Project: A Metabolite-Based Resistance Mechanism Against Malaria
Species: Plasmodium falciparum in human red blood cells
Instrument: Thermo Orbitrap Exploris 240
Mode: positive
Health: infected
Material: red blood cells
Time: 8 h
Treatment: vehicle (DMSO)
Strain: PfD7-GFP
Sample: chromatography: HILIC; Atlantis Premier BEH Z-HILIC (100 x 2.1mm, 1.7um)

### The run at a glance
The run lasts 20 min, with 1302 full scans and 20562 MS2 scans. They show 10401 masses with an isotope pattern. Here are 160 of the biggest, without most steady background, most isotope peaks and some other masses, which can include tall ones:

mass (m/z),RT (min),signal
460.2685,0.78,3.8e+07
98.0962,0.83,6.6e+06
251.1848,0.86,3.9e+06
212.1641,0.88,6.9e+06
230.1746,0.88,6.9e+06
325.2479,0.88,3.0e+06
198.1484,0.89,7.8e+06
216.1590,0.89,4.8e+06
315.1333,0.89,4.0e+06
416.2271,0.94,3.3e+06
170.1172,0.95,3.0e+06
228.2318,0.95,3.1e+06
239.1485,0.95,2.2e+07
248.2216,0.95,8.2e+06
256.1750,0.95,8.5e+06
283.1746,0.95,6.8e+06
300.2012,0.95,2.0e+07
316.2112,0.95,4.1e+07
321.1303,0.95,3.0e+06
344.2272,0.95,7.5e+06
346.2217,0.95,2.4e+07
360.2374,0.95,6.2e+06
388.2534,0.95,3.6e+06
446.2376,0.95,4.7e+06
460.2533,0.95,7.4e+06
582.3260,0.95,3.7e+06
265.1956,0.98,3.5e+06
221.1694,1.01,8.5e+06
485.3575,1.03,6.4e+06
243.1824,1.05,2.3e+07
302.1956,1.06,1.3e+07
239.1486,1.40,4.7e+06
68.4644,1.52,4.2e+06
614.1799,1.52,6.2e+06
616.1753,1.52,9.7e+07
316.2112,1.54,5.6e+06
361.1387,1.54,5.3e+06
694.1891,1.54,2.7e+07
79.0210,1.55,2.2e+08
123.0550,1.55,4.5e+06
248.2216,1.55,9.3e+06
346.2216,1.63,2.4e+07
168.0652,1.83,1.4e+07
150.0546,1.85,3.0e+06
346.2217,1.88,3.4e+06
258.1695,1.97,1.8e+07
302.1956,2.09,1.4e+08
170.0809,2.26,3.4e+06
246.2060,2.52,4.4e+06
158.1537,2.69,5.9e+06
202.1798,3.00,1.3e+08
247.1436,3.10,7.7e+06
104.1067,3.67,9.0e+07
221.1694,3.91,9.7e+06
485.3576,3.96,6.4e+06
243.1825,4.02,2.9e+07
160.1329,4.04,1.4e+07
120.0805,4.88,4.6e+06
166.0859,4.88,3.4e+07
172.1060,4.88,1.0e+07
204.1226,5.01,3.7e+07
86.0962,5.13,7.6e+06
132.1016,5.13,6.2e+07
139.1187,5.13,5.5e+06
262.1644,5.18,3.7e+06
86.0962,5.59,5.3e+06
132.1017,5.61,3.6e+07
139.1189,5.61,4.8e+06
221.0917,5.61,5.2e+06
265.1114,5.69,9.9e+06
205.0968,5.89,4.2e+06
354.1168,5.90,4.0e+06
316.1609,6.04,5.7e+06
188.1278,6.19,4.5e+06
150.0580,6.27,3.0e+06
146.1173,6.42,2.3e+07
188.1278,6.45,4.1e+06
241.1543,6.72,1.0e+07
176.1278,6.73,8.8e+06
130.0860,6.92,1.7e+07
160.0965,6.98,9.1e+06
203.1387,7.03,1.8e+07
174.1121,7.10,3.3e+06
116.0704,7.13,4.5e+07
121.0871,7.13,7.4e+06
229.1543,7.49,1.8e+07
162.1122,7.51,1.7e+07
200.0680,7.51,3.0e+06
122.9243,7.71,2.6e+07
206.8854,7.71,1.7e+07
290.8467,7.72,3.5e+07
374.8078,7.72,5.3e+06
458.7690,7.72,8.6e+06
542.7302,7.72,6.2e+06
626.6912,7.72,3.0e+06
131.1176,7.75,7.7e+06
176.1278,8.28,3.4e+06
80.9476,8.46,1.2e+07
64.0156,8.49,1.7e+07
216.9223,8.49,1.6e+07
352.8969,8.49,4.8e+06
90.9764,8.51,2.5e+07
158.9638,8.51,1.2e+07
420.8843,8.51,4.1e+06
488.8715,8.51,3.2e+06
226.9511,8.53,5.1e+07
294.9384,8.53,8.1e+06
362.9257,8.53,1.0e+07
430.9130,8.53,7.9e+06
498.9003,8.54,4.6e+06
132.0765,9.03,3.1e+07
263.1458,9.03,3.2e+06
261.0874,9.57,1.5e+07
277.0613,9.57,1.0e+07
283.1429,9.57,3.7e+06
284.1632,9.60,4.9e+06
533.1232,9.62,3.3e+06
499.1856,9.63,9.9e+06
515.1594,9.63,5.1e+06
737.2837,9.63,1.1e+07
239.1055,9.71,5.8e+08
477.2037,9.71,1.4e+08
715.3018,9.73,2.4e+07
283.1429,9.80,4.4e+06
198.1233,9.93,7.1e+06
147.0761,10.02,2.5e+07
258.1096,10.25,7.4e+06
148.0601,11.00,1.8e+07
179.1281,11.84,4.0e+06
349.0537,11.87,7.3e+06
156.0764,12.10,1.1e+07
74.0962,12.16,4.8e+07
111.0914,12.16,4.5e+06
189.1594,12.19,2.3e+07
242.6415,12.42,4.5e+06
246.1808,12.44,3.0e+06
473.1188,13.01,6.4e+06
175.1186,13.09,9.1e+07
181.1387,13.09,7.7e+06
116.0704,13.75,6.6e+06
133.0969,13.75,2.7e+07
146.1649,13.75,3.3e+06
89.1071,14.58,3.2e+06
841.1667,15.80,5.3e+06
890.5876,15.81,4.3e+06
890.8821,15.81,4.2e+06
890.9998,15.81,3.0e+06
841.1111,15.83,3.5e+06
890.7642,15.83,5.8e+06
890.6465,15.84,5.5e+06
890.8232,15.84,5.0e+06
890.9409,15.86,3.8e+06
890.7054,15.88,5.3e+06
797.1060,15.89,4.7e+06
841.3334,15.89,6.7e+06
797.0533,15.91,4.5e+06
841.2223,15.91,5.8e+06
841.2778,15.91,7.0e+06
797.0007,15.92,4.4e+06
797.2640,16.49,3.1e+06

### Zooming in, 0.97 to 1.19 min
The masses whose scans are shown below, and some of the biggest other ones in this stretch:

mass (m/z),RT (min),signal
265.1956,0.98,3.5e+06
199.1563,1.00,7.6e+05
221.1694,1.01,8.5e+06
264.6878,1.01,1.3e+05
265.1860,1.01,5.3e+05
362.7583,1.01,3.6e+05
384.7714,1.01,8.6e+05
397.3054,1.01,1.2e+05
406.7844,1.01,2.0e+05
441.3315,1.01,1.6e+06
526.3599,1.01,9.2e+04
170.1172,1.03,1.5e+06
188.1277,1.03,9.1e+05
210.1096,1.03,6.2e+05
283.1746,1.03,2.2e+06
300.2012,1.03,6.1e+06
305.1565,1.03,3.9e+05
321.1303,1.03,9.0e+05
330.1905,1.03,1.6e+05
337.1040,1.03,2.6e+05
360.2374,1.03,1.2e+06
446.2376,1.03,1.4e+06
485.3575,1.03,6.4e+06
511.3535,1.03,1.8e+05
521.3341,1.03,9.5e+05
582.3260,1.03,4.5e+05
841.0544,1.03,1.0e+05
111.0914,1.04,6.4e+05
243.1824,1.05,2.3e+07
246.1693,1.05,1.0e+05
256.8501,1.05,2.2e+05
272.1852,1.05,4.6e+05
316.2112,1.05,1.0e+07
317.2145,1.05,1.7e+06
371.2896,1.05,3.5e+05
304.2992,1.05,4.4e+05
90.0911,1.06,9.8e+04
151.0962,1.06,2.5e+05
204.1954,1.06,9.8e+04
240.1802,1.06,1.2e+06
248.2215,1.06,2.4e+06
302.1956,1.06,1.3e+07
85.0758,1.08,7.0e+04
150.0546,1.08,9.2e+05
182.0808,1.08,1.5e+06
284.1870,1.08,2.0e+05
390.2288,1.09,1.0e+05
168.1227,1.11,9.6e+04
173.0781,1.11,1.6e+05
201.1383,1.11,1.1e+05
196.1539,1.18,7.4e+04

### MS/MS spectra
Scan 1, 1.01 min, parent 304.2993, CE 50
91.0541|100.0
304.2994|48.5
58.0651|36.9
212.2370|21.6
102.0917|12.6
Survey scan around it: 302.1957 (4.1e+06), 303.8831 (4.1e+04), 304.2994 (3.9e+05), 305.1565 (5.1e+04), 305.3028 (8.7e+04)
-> [M]+ of C21H38N: Benzododecinium, CCCCCCCCCCCC[N+](C)(C)Cc1ccccc1, or an isomer much like it. (p = 0.97). Likely class: Benzene and substituted derivatives.
Peak formulas, by exact mass:
58.0651 C3H8N+
91.0541 C7H7+
212.2370 C14H30N+ loss of C7H8
304.2994 C21H38N+ (precursor)

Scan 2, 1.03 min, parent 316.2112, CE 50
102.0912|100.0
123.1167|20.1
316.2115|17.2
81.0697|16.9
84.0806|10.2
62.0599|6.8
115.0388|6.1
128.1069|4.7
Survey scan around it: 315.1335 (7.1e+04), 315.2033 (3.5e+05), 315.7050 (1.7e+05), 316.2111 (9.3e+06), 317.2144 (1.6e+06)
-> Likely formula C16H29NO5 ([M+H]+, ion C16H30NO5+). (p = 0.90).
Peak formulas, by exact mass:
62.0599 C2H8NO+
81.0697 C6H9+
84.0806 C5H10N+
102.0912 C5H12NO+
115.0388 C5H7O3+
123.1167 C9H15+
128.1069 C7H14NO+
316.2115 C16H30NO5+ (precursor)
Ranked candidates for C16H29NO5 [M+H]+:
COC(=O)CCC(=O)OCCN1C(C)(C)CC(O)CC1(C)C 11%
CC1(C)CC(OC(=O)CCCC(=O)O)CC(C)(C)N1CCO (in silico) 3%
COC(=O)CCC(=O)OC1CC(C)(C)N(CCO)C(C)(C)C1 (in silico) 3%
something else 83%

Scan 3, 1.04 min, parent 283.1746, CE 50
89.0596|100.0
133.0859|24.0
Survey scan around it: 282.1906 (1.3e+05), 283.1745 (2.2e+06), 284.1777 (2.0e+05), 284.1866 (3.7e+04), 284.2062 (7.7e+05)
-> [M+H]+ of C12H26O7, probably Hexaethylene glycol, OCCOCCOCCOCCOCCOCCO. (p = 0.82).
Peak formulas, by exact mass:
89.0596 C4H9O2+ (*CCOCCO)
133.0859 C6H13O3+ (*CCOCCOCCO)
Ranked candidates for C12H26O7 [M+H]+:
Hexaethylene glycol, OCCOCCOCCOCCOCCOCCO 82%
something else 18%

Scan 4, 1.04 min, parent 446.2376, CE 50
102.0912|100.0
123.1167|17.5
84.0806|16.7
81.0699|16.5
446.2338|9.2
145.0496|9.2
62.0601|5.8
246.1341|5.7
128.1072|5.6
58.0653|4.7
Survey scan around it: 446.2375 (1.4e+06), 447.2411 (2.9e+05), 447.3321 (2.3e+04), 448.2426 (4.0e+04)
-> Ion formula probably C21H36NO9+. (p = 0.52).
Peak formulas, by exact mass:
58.0653 C3H8N+
62.0601 C2H8NO+
81.0699 C6H9+
84.0806 C5H10N+
102.0912 C5H12NO+
123.1167 C9H15+
128.1072 C7H14NO+
145.0496 C6H9O4+
246.1341 C11H20NO5+
446.2338 C21H36NO9+ (precursor)

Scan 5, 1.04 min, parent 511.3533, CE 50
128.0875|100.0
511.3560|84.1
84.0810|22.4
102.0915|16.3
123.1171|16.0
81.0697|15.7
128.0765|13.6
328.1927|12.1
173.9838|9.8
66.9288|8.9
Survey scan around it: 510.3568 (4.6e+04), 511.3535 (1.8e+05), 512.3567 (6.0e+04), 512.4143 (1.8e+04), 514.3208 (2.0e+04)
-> By mass alone: 123.1171 C9H15+, 102.0915 C5H12NO+, 84.0810 C5H10N+, 81.0697 C6H9+.

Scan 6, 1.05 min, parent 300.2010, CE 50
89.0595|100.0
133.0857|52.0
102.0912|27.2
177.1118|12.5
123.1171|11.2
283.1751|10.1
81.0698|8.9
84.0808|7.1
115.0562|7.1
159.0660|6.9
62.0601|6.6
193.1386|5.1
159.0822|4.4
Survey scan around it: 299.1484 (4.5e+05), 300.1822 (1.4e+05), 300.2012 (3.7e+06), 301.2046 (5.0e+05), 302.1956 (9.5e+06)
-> Elutes with scan 3, and the two masses fit one molecule, C12H26O7, as [M+H]+ there and [M+NH4]+ here. The ion is then C12H30NO7+.
Peak formulas, by exact mass:
81.0698 C6H9+
89.0595 C4H9O2+
123.1171 C9H15+
133.0857 C6H13O3+
159.0660 C7H11O4+
283.1751 C12H27O7+ loss of NH3

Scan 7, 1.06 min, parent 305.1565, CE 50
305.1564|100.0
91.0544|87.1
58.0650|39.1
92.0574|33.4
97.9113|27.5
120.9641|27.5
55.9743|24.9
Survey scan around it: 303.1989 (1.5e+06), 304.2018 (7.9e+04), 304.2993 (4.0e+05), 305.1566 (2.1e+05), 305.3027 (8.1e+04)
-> Appears at about the same time as scan 3, and the two masses fit one molecule, C12H26O7, as [M+H]+ there and [M+Na]+ here. That would make the ion C12H26NaO7+.

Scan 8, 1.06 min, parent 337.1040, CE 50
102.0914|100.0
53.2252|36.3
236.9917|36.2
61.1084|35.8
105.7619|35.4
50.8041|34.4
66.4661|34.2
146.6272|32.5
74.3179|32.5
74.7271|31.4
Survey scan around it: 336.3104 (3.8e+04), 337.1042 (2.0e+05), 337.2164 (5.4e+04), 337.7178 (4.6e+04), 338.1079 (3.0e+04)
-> Composition C15H22KO6+; not identified further. This ion alone may not settle the call. Much of the strong signal is not assigned to this ion.

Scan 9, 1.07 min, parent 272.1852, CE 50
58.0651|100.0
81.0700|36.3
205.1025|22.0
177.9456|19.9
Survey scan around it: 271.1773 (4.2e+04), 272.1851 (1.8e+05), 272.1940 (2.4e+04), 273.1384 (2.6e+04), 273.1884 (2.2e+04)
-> Ion formula probably C14H26NO4+. (p = 0.89).
Peak formulas, by exact mass:
58.0651 C3H8N+
81.0700 C6H9+
Ranked candidates for C14H25NO4 [M+H]+:
COC(C)CNC(=O)C1CCC(C)(C(=O)O)C1(C)C 15%
something else 85%

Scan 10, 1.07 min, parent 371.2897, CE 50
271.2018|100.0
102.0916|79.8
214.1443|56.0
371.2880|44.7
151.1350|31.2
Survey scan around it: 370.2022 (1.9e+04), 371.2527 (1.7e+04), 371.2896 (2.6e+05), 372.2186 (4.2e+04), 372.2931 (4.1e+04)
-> Ion formula probably C20H39N2O4+. (p = 0.88).
Peak formulas, by exact mass:
102.0916 C5H12NO+
214.1443 C11H20NO3+
271.2018 C14H27N2O3+
371.2880 C20H39N2O4+ (precursor)

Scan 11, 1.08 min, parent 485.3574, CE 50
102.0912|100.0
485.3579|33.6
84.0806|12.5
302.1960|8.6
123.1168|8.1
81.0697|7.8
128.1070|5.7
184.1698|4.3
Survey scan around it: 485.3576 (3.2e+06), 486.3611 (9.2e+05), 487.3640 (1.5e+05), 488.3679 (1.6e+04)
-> Composition C26H49N2O6+; not identified further. (p = 0.99).
Peak formulas, by exact mass:
81.0697 C6H9+
84.0806 C5H10N+
102.0912 C5H12NO+
123.1168 C9H15+
128.1070 C7H14NO+
184.1698 C11H22NO+
302.1960 C15H28NO5+
485.3579 C26H49N2O6+ (precursor)

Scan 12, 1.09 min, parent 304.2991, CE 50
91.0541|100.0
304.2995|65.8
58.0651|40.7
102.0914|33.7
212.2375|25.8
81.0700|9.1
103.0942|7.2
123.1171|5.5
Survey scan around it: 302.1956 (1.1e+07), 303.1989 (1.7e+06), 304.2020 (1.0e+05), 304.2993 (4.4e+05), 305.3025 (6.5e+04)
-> [M]+ of C21H38N: Benzododecinium, CCCCCCCCCCCC[N+](C)(C)Cc1ccccc1, or an isomer much like it. (p = 0.94). Likely class: Benzene and substituted derivatives.
Peak formulas, by exact mass:
58.0651 C3H8N+
81.0700 C6H9+
91.0541 C7H7+
123.1171 C9H15+
212.2375 C14H30N+ loss of C7H8
304.2995 C21H38N+ (precursor)

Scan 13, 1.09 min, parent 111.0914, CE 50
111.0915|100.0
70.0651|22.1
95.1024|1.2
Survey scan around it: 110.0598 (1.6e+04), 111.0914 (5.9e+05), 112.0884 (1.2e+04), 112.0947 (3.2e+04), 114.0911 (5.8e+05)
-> Composition C6H11N2+; not identified further. A better scan would help confirm this. (p = 0.97).
Peak formulas, by exact mass:
70.0651 C4H8N+ loss of C2H3N
111.0915 C6H11N2+ (precursor)

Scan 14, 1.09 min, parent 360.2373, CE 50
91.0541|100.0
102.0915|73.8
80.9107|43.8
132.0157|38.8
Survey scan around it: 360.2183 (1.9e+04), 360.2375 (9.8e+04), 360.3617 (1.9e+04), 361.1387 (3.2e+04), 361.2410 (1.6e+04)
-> Ion formula probably C18H34NO6+. (p = 0.56).
Peak formulas, by exact mass:
91.0541 C7H7+
102.0915 C5H12NO+

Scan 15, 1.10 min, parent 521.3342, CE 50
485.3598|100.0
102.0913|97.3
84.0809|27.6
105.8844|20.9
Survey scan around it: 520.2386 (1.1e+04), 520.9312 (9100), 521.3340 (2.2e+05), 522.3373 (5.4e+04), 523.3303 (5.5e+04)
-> Ion formula probably C22H50NO12+. What was isolated is the M+1 isotope of that ion. (p = 0.66)

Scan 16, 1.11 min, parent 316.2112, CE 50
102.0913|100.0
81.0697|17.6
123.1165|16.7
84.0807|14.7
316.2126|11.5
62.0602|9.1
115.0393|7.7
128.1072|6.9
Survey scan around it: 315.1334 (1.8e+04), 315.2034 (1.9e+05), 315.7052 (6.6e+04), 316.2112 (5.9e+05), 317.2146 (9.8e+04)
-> Likely formula C16H29NO5 ([M+H]+, ion C16H30NO5+). (p = 0.90).
Peak formulas, by exact mass:
62.0602 C2H8NO+
81.0697 C6H9+
84.0807 C5H10N+
102.0913 C5H12NO+
115.0393 C5H7O3+
123.1165 C9H15+
128.1072 C7H14NO+
316.2126 C16H30NO5+ (precursor)
Ranked candidates for C16H29NO5 [M+H]+:
COC(=O)CCC(=O)OCCN1C(C)(C)CC(O)CC1(C)C 11%
CC1(C)CC(OC(=O)CCCC(=O)O)CC(C)(C)N1CCO (in silico) 3%
COC(=O)CCC(=O)OC1CC(C)(C)N(CCO)C(C)(C)C1 (in silico) 3%
something else 83%

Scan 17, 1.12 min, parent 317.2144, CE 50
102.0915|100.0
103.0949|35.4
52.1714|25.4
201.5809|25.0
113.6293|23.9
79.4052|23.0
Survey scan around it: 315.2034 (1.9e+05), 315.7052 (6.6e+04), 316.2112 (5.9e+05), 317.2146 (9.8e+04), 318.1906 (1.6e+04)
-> Composition C16H30NO5+; not identified further. What was isolated is the M+1 isotope of that ion.

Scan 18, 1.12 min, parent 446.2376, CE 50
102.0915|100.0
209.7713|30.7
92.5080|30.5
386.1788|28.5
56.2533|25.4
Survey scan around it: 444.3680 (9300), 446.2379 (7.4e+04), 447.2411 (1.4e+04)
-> Ion formula probably C21H36NO9+.

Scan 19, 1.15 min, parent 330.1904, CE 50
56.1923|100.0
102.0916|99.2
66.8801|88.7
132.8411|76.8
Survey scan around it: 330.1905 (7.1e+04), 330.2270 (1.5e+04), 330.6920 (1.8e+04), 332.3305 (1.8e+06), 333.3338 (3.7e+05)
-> Ion formula probably C16H28NO6+. Much of the strong signal is not assigned to this ion.

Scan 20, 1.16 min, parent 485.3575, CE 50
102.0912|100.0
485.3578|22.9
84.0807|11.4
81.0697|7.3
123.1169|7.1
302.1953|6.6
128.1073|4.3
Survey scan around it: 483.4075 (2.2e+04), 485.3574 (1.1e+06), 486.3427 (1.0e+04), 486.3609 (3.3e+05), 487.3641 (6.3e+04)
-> Composition C26H49N2O6+; not identified further. (p = 0.99).
Peak formulas, by exact mass:
81.0697 C6H9+
84.0807 C5H10N+
102.0912 C5H12NO+
123.1169 C9H15+
128.1073 C7H14NO+
302.1953 C15H28NO5+
485.3578 C26H49N2O6+ (precursor)

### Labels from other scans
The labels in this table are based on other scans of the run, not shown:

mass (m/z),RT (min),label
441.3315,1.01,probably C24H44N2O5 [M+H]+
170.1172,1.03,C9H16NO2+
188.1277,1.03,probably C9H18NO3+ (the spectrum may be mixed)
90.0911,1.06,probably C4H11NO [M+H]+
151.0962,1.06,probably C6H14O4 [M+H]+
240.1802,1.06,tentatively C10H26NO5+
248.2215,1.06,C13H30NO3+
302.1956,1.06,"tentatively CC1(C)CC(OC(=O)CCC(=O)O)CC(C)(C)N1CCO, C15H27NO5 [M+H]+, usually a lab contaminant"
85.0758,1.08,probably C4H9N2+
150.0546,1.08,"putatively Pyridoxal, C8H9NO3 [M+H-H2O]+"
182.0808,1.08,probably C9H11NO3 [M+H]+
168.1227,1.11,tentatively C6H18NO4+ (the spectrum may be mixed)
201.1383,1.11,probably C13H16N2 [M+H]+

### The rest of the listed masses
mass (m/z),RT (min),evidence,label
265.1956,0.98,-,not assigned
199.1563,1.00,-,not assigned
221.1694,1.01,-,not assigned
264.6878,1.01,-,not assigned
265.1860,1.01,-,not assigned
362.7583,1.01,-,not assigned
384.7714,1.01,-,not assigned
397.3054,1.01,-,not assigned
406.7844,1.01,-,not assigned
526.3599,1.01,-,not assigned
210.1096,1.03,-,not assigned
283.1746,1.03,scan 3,"likely Hexaethylene glycol, C12H26O7 [M+H]+, usually a lab contaminant"
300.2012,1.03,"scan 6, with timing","probably [M+NH4]+ of the molecule that gives 283.1746 (likely Hexaethylene glycol), usually a lab contaminant"
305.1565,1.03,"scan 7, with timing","probably [M+Na]+ of the molecule that gives 283.1746 (likely Hexaethylene glycol), usually a lab contaminant"
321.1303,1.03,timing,"probably [M+K]+ of the molecule that gives 283.1746 (likely Hexaethylene glycol), usually a lab contaminant"
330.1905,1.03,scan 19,tentatively C16H28NO6+ (the spectrum may be mixed)
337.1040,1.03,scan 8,probably C15H22KO6+ (the spectrum may be mixed)
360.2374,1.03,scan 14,tentatively C18H34NO6+
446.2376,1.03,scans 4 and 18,tentatively C21H36NO9+
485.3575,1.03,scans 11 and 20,C26H49N2O6+
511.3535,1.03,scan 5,not assigned
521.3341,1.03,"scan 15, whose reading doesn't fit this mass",not assigned
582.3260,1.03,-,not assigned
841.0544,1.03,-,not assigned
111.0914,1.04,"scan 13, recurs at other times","probably C6H11N2+ (perhaps background, or a peak's tail)"
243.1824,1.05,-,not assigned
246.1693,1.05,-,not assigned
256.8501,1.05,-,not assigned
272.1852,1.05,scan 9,tentatively C14H26NO4+
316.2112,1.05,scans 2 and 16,probably C16H29NO5 [M+H]+
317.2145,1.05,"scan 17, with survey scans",probably an isotope peak of 316.2112
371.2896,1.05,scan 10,tentatively C20H39N2O4+
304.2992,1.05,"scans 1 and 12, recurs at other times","Benzododecinium or an isomer, C21H38N [M]+, usually a lab contaminant (perhaps background, or a peak's tail)"
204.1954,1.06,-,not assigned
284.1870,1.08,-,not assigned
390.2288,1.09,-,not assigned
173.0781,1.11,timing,probably [M+Na]+ of the molecule that gives 151.0962 (C6H14O4)
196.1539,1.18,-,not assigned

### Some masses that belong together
- At 1.03 min, 4 masses probably come from one molecule, likely Hexaethylene glycol (C12H26O7), usually a lab contaminant: 283.1746 [M+H]+, 305.1565 [M+Na]+, 300.2012 [M+NH4]+ and 321.1303 [M+K]+.
- At 1.06 min, 2 masses probably come from one molecule, C6H14O4: 151.0962 [M+H]+ and 173.0781 [M+Na]+.